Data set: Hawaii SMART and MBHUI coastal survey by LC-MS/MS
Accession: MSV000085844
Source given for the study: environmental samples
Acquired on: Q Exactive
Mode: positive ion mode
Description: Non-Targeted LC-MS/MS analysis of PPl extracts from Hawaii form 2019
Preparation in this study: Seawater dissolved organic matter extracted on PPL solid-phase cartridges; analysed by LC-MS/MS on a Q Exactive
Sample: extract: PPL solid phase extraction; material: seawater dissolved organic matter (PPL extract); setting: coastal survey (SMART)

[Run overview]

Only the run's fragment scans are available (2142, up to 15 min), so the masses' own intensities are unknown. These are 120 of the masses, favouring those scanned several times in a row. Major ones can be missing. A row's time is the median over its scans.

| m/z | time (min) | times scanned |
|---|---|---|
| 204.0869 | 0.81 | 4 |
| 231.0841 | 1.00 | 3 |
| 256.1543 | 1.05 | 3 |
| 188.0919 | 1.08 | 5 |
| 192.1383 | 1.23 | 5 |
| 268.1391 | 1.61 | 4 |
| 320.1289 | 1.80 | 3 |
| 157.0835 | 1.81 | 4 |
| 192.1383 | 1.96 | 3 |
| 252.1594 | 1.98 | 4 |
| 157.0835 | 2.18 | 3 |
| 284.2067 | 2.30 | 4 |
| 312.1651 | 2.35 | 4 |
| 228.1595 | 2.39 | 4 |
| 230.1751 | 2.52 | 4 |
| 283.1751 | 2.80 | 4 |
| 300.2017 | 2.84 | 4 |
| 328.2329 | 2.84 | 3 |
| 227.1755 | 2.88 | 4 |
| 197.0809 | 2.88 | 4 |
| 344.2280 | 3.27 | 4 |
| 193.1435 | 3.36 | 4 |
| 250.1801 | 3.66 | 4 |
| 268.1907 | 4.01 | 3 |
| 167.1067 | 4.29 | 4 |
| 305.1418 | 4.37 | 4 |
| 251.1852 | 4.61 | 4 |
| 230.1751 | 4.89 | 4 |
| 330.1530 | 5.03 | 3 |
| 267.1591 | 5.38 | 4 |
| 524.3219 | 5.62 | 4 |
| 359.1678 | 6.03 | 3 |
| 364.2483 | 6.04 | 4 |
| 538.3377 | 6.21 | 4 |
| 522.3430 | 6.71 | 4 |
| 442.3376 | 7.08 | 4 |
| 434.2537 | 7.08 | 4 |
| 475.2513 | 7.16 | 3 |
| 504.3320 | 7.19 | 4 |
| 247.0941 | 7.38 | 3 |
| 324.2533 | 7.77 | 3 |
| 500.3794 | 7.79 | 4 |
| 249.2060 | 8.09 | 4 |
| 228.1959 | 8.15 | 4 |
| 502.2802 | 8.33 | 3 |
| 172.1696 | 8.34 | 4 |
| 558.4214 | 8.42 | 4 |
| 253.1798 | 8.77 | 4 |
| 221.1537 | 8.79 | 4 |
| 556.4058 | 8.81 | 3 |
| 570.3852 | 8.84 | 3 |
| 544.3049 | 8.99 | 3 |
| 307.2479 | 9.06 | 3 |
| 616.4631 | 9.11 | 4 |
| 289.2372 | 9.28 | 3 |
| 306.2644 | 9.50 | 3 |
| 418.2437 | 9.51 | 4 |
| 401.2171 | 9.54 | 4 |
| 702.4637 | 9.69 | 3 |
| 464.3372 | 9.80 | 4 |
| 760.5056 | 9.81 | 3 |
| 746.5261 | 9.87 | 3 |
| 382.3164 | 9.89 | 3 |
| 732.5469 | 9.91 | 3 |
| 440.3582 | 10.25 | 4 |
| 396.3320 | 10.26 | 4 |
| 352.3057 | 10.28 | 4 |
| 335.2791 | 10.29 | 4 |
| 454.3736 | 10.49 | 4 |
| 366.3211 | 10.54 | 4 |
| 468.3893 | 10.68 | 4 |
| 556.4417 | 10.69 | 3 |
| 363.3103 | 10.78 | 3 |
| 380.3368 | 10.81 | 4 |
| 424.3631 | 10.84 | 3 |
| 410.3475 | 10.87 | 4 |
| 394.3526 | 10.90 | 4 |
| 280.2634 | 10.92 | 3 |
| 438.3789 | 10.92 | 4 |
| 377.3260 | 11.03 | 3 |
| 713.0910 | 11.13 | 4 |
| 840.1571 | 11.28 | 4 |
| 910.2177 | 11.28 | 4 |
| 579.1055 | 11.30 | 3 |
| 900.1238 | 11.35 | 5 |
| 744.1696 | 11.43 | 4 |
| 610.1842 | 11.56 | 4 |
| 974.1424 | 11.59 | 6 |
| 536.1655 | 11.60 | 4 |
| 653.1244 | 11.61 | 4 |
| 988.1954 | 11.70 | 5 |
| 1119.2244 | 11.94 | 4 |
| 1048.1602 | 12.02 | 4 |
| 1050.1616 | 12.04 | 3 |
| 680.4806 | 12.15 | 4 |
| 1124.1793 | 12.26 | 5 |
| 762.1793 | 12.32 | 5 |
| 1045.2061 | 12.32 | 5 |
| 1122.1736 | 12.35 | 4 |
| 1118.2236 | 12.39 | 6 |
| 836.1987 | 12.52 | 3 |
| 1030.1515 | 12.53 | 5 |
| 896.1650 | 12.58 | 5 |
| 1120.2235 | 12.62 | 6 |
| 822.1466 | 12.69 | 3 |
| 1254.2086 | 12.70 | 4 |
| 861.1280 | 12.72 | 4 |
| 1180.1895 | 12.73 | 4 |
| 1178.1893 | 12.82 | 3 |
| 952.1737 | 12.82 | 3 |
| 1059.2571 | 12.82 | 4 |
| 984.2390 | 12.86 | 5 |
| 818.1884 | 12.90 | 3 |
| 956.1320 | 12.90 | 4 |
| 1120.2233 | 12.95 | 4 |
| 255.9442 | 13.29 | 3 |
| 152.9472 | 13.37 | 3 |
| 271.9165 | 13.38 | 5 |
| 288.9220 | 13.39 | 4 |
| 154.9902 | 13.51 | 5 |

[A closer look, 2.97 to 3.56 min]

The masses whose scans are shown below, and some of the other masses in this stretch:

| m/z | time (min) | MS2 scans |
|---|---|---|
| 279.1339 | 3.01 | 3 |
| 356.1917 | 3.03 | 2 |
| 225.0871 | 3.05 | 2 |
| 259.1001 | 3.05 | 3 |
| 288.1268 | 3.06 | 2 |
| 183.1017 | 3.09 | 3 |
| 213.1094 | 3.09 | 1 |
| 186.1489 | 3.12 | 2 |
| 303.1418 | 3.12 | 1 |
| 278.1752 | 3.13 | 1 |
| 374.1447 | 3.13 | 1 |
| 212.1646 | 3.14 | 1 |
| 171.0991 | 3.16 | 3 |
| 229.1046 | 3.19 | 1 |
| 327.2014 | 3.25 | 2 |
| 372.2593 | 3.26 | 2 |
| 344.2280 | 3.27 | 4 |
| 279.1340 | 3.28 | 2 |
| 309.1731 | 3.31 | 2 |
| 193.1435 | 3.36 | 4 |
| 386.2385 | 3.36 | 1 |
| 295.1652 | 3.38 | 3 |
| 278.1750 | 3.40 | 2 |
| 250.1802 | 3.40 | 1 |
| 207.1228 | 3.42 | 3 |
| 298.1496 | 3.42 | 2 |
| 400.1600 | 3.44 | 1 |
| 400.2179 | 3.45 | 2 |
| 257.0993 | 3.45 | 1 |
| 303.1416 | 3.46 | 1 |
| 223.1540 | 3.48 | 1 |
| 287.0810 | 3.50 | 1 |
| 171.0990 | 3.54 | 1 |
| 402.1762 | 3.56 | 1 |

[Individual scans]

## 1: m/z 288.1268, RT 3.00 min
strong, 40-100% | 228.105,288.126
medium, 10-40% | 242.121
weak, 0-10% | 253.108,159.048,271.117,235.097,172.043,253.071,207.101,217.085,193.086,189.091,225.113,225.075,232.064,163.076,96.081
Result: Mass differences fit CH2O2 to 242.121, C2H4O2 to 228.105. Formula candidates: C13H22NO4S+ 0.63. The first would be C13H21NO4S as [M+H]+. Under C13H22NO4S+: assigned ions: 242.121 C12H20NO2S+, 228.105 C11H18NO2S+, 159.048 C7H11O2S+. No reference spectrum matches.

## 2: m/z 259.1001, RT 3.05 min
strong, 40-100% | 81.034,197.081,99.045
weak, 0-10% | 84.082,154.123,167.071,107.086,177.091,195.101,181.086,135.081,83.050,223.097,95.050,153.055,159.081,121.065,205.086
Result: Formula candidates: C12H19O4S+ 0.76. The first would be C12H18O4S as [M+H]+. Under C12H19O4S+: assigned product ions: 197.081 C10H13O4+, 99.045 C5H7O2+, 81.034 C5H5O+. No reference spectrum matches.

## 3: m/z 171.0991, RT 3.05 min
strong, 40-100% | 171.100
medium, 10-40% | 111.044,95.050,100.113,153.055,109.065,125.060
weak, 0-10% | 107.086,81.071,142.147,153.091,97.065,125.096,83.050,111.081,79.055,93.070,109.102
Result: Fragments with one fitting formula: 125.060 C7H9O2+, 111.044 C6H7O2+, 97.065 C6H9O+, 95.050 C6H7O+. Formula: undetermined. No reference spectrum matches.

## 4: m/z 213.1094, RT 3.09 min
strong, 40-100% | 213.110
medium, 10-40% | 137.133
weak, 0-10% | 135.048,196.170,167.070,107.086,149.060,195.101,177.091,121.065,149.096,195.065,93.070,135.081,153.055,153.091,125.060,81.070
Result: The ion is C9H18NaO4+. This ion alone may not settle the call.

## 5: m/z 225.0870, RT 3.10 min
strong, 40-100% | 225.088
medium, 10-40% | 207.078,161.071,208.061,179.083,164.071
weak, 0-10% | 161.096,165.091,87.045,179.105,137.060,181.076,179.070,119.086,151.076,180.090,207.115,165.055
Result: C10H13N2O4+; most likely C10H12N2O4 as [M+H]+. No structure assigned.
Peaks:
  m/z 87.045 C4H7O2+
  m/z 119.086 C9H11+
  m/z 137.060 C8H9O2+ (C2H4N2O2 lost)
  m/z 151.076 C9H11O2+ (CH2N2O2 lost)
  m/z 161.071 C9H9N2O+ (CH2O2 + H2O lost)
  m/z 164.071 C9H10NO2+ (CH3NO2 lost)
  m/z 165.055 C9H9O3+ (CH4N2O lost)
  m/z 179.083 C9H11N2O2+ (CH2O2 lost)
  m/z 180.090 C9H12N2O2+•
  m/z 208.061 C10H10NO4+ (NH3 lost)
  m/z 225.088 C10H13N2O4+ (precursor)

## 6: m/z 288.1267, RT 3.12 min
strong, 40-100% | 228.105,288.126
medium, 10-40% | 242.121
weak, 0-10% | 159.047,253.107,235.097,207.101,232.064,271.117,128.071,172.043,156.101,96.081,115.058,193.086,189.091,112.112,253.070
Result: Mass differences fit CH2O2 to 242.121, C2H4O2 to 228.105. Formula candidates: C13H22NO4S+ 0.87. The first would be C13H21NO4S as [M+H]+. Under C13H22NO4S+: fragments: 242.121 C12H20NO2S+, 232.064 C9H14NO4S+, 228.105 C11H18NO2S+, 207.101 C12H15O3+, 159.047 C7H11O2S+, 128.071 C6H10NO2+. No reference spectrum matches.

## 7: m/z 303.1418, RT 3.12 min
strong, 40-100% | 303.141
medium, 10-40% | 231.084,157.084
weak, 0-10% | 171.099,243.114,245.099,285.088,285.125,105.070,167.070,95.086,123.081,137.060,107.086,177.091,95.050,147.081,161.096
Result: Ion formula probably C12H24NaO7+. This scan alone may not settle the call.
Peaks:
  m/z 95.050 C6H7O+
  m/z 95.086 C7H11+
  m/z 105.070 C8H9+
  m/z 107.086 C8H11+
  m/z 123.081 C8H11O+
  m/z 137.060 C8H9O2+
  m/z 147.081 C10H11O+
  m/z 157.084 C6H14NaO3+
  m/z 161.096 C11H13O+
  m/z 167.070 C9H11O3+
  m/z 171.099 C7H16NaO3+
  m/z 177.091 C11H13O2+
  m/z 231.084 C8H16NaO6+ (C4H8O lost)
  m/z 245.099 C9H18NaO6+ (C3H6O lost)
  m/z 303.141 C12H24NaO7+ (precursor)

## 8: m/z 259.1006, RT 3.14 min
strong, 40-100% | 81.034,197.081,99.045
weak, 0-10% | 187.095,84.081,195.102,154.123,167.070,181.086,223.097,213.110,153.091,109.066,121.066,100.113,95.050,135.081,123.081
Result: Fragments with one fitting formula: 99.045 C5H7O2+, 81.034 C5H5O+. Formula candidates: C12H19O4S+ 0.22. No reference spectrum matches.

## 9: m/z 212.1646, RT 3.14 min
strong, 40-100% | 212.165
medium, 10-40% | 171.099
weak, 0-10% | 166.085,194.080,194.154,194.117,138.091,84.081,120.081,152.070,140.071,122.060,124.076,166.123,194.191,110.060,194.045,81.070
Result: Ion formula probably C12H22NO2+.

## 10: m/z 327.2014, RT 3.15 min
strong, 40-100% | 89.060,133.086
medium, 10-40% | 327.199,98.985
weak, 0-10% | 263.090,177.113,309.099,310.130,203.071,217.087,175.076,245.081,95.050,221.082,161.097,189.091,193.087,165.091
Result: [M+H]+ of C14H30O8; a weak lead is heptaethylene glycol, OCCOCCOCCOCCOCCOCCOCCO or something close to it.
Peaks:
  m/z 89.060 C4H9O2+
  m/z 95.050 C6H7O+
  m/z 133.086 C6H13O3+
  m/z 161.097 C11H13O+
  m/z 165.091 C10H13O2+
  m/z 175.076 C11H11O2+
  m/z 177.113 C8H17O4+
  m/z 327.199 C14H31O8+ (precursor)
Candidates for C14H30O8 [M+H]+, with the chance of each:
  heptaethylene glycol, OCCOCCOCCOCCOCCOCCOCCO, p=13%
  none of these, p=87%

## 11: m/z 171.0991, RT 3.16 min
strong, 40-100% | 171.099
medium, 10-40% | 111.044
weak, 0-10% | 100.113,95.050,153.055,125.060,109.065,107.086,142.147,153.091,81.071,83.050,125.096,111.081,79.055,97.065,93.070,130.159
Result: Fragments with one fitting formula: 125.060 C7H9O2+, 111.044 C6H7O2+, 97.065 C6H9O+, 95.050 C6H7O+. Formula: undetermined. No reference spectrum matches.

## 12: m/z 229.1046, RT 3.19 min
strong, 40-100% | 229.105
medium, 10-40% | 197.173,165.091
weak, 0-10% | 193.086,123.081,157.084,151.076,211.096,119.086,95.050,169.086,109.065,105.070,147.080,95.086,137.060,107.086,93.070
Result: Fragments with one fitting formula: 119.086 C9H11+, 105.070 C8H9+, 93.070 C7H9+. Formula: undetermined. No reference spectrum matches.

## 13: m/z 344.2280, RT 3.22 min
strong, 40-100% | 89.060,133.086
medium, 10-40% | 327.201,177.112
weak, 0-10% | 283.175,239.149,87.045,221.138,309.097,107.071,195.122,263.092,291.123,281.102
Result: Elutes with scan 10, and together they fit one molecule, C14H30O8, as [M+H]+ there and [M+NH4]+ here. [M+NH4]+ of C14H30O8: heptaethylene glycol, OCCOCCOCCOCCOCCOCCOCCO. Likely class: Organooxygen compounds.
Peaks:
  m/z 89.060 C4H9O2+ (*CCOCCO)
  m/z 133.086 C6H13O3+ (*CCOCCOCCO)
  m/z 177.112 C8H17O4+ (*CCOCCOCCOCCO)
  m/z 327.201 C14H31O8+ (NH3 lost)
Candidates for C14H30O8 [M+NH4]+, with the chance of each:
  heptaethylene glycol, OCCOCCOCCOCCOCCOCCOCCO, p=96%
  none of these, p=4%

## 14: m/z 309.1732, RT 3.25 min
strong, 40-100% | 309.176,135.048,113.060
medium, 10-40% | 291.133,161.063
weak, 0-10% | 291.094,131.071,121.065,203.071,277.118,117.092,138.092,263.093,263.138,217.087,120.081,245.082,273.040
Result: Fragments with one fitting formula: 138.092 C8H12NO+, 131.071 C6H11O3+, 121.065 C8H9O+, 120.081 C8H10N+, 117.092 C6H13O2+. Formula: undetermined. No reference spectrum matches.

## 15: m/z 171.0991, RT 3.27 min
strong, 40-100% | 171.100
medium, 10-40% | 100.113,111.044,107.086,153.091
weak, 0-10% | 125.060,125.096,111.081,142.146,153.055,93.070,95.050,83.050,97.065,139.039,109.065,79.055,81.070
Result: Fragments with one fitting formula: 125.060 C7H9O2+, 111.044 C6H7O2+, 97.065 C6H9O+, 95.050 C6H7O+. Formula: undetermined. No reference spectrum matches.

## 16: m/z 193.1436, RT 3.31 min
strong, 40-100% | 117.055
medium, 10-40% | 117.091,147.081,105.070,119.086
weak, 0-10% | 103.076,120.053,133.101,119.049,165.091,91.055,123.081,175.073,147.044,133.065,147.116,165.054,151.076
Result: C9H21O4+; most likely C9H20O4 as [M+H]+. No structure assigned.

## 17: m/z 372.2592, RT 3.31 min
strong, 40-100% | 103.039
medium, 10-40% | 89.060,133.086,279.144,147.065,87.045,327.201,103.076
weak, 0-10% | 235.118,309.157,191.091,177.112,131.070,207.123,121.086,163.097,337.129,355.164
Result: C16H38NO8+; most likely C16H34O8 as [M+NH4]+. No structure assigned.
Peaks:
  m/z 87.045 C4H7O2+
  m/z 89.060 C4H9O2+
  m/z 103.039 C4H7O3+
  m/z 103.076 C5H11O2+
  m/z 131.070 C6H11O3+
  m/z 133.086 C6H13O3+
  m/z 147.065 C6H11O4+
  m/z 177.112 C8H17O4+
  m/z 191.091 C8H15O5+
  m/z 327.201 C14H31O8+ (C2H7N lost)
Candidates for C16H34O8 [M+NH4]+, with the chance of each:
  CCOCCOCCOCCOCCOCCOCCOCCO, p=13%
  none of these, p=87%

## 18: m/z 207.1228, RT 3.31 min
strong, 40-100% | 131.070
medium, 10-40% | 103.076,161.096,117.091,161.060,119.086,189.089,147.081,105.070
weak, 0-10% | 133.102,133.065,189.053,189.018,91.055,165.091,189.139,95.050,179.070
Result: Ion formula probably C9H19O5+.
Peaks:
  m/z 91.055 C7H7+
  m/z 95.050 C6H7O+
  m/z 103.076 C5H11O2+
  m/z 105.070 C8H9+
  m/z 117.091 C6H13O2+ (C3H6O3 lost)
  m/z 131.070 C6H11O3+ (C3H8O2 lost)
Candidates for C9H18O5 [M+H]+, with the chance of each:
  2-(2-hydroxypropoxy)propyl 2-hydroxypropanoate, CC(O)COC(C)COC(=O)C(C)O, p=13%
  CC(O)COCC(C)OC(=O)C(C)O (in silico), p=5%
  none of these, p=82%

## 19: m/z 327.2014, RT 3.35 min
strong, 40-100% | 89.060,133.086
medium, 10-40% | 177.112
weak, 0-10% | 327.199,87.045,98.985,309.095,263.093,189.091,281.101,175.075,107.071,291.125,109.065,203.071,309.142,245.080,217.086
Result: Comes out with scan 13, and together they fit one molecule, C14H30O8, as [M+NH4]+ there and [M+H]+ here. [M+H]+ of C14H30O8; a weak lead is heptaethylene glycol, OCCOCCOCCOCCOCCOCCOCCO or something close to it.
Peaks:
  m/z 89.060 C4H9O2+
  m/z 133.086 C6H13O3+
  m/z 177.112 C8H17O4+
  m/z 327.199 C14H31O8+ (precursor)
Candidates for C14H30O8 [M+H]+, with the chance of each:
  heptaethylene glycol, OCCOCCOCCOCCOCCOCCOCCO, p=14%
  none of these, p=86%

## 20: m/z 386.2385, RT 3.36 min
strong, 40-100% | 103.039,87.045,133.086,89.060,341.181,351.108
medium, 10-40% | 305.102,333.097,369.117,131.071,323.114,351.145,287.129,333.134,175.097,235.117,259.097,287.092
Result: C16H36NO9+; most likely C16H32O9 as [M+NH4]+. No structure assigned. This scan alone may not settle the call.
Peaks:
  m/z 87.045 C4H7O2+
  m/z 89.060 C4H9O2+
  m/z 103.039 C4H7O3+
  m/z 131.071 C6H11O3+
  m/z 133.086 C6H13O3+
  m/z 175.097 C8H15O4+
  m/z 341.181 C14H29O9+ (C2H7N lost)
Candidates for C16H32O9 [M+NH4]+, with the chance of each:
  CCOC(=O)COCCOCCOCCOCCOCCOCCO, p=11%
  none of these, p=89%

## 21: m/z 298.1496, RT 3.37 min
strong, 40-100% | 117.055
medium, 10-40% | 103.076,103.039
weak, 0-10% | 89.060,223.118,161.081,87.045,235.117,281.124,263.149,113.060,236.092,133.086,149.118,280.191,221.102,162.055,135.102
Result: [M+NH4]+ of C11H20O8; best candidate, uncertain: COC(=O)COCCOCCOCCOCC(=O)O. Likely class: Carboxylic acids and derivatives.
Peaks:
  m/z 87.045 C4H7O2+
  m/z 89.060 C4H9O2+
  m/z 103.039 C4H7O3+
  m/z 103.076 C5H11O2+
  m/z 117.055 C5H9O3+
  m/z 161.081 C7H13O4+
  m/z 223.118 C9H19O6+ (C2H5NO2 lost)
Candidates for C11H20O8 [M+NH4]+, with the chance of each:
  COC(=O)COCCOCCOCCOCC(=O)O, p=57%
  none of these, p=43%

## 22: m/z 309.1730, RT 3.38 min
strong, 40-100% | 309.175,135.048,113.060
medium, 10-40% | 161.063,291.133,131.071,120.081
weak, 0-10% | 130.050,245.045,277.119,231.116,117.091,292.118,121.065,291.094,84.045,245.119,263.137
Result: Fragments with one fitting formula: 131.071 C6H11O3+, 121.065 C8H9O+, 120.081 C8H10N+, 117.091 C6H13O2+, 84.045 C4H6NO+. Formula: undetermined. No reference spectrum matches.

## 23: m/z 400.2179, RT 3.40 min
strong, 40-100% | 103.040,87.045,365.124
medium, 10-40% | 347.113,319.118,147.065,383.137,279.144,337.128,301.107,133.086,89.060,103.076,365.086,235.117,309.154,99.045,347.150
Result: C16H34NO10+; most likely C16H30O10 as [M+NH4]+. No structure assigned. Likely class: Carboxylic acids and derivatives.
Peaks:
  m/z 87.045 C4H7O2+
  m/z 89.060 C4H9O2+
  m/z 99.045 C5H7O2+
  m/z 103.040 C4H7O3+
  m/z 103.076 C5H11O2+
  m/z 133.086 C6H13O3+
  m/z 147.065 C6H11O4+
  m/z 235.117 C10H19O6+
  m/z 279.144 C12H23O7+
  m/z 309.154 C13H25O8+ (C3H9NO2 lost)

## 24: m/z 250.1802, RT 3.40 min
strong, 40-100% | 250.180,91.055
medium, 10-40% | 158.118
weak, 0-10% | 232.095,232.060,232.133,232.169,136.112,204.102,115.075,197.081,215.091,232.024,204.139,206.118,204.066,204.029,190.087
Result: C15H24NO2+; most likely C15H24NO2 as [M]+. No structure assigned.
Peaks:
  m/z 91.055 C7H7+
  m/z 136.112 C9H14N+
  m/z 158.118 C8H16NO2+ (C7H8 lost)
  m/z 250.180 C15H24NO2+ (precursor)
Candidates, with the chance of each:
  C[N+](C)(CCCCCC(=O)O)Cc1ccccc1 as [M]+ (in silico), p=21%
  8-(benzylamino)octanoic acid, O=C(O)CCCCCCCNCc1ccccc1 as [M+H]+, p=3%
  none of these, p=76%

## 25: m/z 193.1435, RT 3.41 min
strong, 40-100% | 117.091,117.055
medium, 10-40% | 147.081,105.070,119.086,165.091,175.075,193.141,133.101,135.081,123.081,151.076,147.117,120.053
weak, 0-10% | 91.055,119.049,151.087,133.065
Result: C9H21O4+; most likely C9H20O4 as [M+H]+. No structure assigned.

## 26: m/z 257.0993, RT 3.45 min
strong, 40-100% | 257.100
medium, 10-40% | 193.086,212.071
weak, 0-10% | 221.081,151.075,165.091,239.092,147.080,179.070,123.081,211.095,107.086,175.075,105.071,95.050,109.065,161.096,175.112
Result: C10H18NaO6+; most likely C10H18O6 as [M+Na]+. No structure assigned. This ion alone may not settle the call.
Peaks:
  m/z 95.050 C6H7O+
  m/z 105.071 C8H9+
  m/z 107.086 C8H11+
  m/z 109.065 C7H9O+
  m/z 123.081 C8H11O+
  m/z 151.075 C9H11O2+
  m/z 165.091 C10H13O2+
  m/z 179.070 C10H11O3+
  m/z 211.095 C9H16NaO4+ (CH2O2 lost)
  m/z 257.100 C10H18NaO6+ (precursor)

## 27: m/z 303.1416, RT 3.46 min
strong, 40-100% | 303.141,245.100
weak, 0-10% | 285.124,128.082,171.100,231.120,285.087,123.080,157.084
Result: C12H24NaO7+; most likely C12H24O7 as [M+Na]+. No structure assigned. This scan alone may not settle the call.
Peaks:
  m/z 171.100 C7H16NaO3+
  m/z 231.120 C9H20NaO5+ (C3H4O2 lost)
  m/z 245.100 C9H18NaO6+ (C3H6O lost)
  m/z 303.141 C12H24NaO7+ (precursor)

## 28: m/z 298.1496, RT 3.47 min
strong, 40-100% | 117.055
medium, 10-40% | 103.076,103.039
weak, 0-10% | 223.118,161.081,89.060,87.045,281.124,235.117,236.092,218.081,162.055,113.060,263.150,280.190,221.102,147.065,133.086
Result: [M+NH4]+ of C11H20O8; best candidate, uncertain: COC(=O)COCCOCCOCCOCC(=O)O. Likely class: Carboxylic acids and derivatives.
Peaks:
  m/z 89.060 C4H9O2+
  m/z 103.039 C4H7O3+
  m/z 103.076 C5H11O2+
  m/z 117.055 C5H9O3+
  m/z 161.081 C7H13O4+
  m/z 223.118 C9H19O6+ (C2H5NO2 lost)
Candidates for C11H20O8 [M+NH4]+, with the chance of each:
  COC(=O)COCCOCCOCCOCC(=O)O, p=57%
  none of these, p=43%

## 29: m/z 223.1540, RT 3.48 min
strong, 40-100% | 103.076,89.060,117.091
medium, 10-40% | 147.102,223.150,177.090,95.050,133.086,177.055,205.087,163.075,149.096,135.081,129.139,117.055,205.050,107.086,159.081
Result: [M+H]+ of C10H22O5; a weak lead is Tetraglyme, COCCOCCOCCOCCOC or something close to it.
Peaks:
  m/z 89.060 C4H9O2+
  m/z 95.050 C6H7O+
  m/z 103.076 C5H11O2+
  m/z 107.086 C8H11+
  m/z 117.055 C5H9O3+
  m/z 117.091 C6H13O2+
  m/z 133.086 C6H13O3+ (C4H10O2 lost)
  m/z 135.081 C9H11O+
  m/z 147.102 C7H15O3+ (C3H8O2 lost)
Candidates for C10H22O5 [M+H]+, with the chance of each:
  Tetraglyme, COCCOCCOCCOCCOC, p=19%
  none of these, p=81%

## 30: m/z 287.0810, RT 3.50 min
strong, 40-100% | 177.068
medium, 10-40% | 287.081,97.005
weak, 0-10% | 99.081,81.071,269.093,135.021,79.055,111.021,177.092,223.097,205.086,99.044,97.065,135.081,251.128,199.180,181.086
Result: Likely CCC1(COP(C)(=O)OC)COP(C)(=O)OC1 (C9H20O6P2, [M+H]+). Likely class: Organooxygen compounds.
Peaks:
  m/z 81.071 C6H9+
  m/z 97.005 CH6O3P+
  m/z 99.081 C6H11O+
  m/z 135.021 C4H8O3P+
  m/z 177.068 C7H14O3P+ (*CC1(CC)COP(C)(=O)OC1)
  m/z 287.081 C9H21O6P2+ (precursor)
Candidates for C9H20O6P2 [M+H]+, with the chance of each:
  CCC1(COP(C)(=O)OC)COP(C)(=O)OC1, p=75%
  none of these, p=25%

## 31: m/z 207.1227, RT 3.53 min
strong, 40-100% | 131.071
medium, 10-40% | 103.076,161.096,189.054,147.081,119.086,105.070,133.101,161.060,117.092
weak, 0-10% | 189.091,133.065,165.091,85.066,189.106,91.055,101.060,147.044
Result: Ion formula probably C9H19O5+.
Peaks:
  m/z 85.066 C5H9O+
  m/z 91.055 C7H7+
  m/z 101.060 C5H9O2+
  m/z 103.076 C5H11O2+
  m/z 105.070 C8H9+
  m/z 117.092 C6H13O2+ (C3H6O3 lost)
  m/z 131.071 C6H11O3+ (C3H8O2 lost)
Candidates for C9H18O5 [M+H]+, with the chance of each:
  2-(2-hydroxypropoxy)propyl 2-hydroxypropanoate, CC(O)COC(C)COC(=O)C(C)O, p=13%
  CC(O)COCC(C)OC(=O)C(C)O (in silico), p=5%
  none of these, p=82%

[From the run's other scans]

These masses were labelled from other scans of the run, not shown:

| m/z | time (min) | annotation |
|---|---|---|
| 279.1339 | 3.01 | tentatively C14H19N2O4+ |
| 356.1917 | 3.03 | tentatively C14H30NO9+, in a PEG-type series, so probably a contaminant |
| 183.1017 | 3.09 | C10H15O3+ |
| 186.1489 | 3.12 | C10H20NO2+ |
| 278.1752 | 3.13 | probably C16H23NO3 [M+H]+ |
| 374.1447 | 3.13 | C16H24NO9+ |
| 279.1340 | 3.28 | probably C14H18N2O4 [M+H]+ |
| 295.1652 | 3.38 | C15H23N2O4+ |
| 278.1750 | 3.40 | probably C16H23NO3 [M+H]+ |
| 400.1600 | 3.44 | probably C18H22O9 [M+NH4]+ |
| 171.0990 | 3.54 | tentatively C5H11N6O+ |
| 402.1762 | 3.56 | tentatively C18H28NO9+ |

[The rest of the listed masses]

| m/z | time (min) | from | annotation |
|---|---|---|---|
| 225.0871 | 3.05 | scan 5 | probably C10H12N2O4 [M+H]+ |
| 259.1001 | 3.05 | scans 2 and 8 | unknown |
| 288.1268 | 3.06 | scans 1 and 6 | unknown |
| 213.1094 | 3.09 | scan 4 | probably C9H18NaO4+ |
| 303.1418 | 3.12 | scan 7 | tentatively C12H24NaO7+ |
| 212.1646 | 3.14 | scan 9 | tentatively C12H22NO2+ |
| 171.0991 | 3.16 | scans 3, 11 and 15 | unknown |
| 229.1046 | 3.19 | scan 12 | unknown |
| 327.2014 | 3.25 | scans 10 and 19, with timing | probably [M+H]+ of the molecule that gives 344.2280 (heptaethylene glycol), usually a lab contaminant |
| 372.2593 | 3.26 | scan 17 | probably C16H34O8 [M+NH4]+ |
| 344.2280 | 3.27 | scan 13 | heptaethylene glycol, C14H30O8 [M+NH4]+, usually a lab contaminant |
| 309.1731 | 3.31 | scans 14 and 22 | unknown |
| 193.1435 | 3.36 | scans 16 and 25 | probably C9H20O4 [M+H]+ |
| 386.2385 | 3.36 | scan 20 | probably C16H32O9 [M+NH4]+ |
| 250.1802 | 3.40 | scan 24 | probably C15H24NO2 [M]+ |
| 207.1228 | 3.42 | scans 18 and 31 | tentatively C9H19O5+ |
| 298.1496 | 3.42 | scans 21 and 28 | tentatively COC(=O)COCCOCCOCCOCC(=O)O, C11H20O8 [M+NH4]+, usually a lab contaminant |
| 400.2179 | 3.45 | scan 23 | probably C16H30O10 [M+NH4]+, in a PEG-type series, so probably a contaminant |
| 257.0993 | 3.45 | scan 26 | probably C10H18O6 [M+Na]+ |
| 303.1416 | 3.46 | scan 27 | probably C12H24O7 [M+Na]+ |
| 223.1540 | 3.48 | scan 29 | tentatively Tetraglyme or an isomer, C10H22O5 [M+H]+, usually a lab contaminant |
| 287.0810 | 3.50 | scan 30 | likely CCC1(COP(C)(=O)OC)COP(C)(=O)OC1, C9H20O6P2 [M+H]+, usually a lab contaminant |

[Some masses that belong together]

- At 3.27 min, 2 masses probably come from one molecule, heptaethylene glycol (C14H30O8), usually a lab contaminant: 344.2280 [M+NH4]+ and 327.2014 [M+H]+.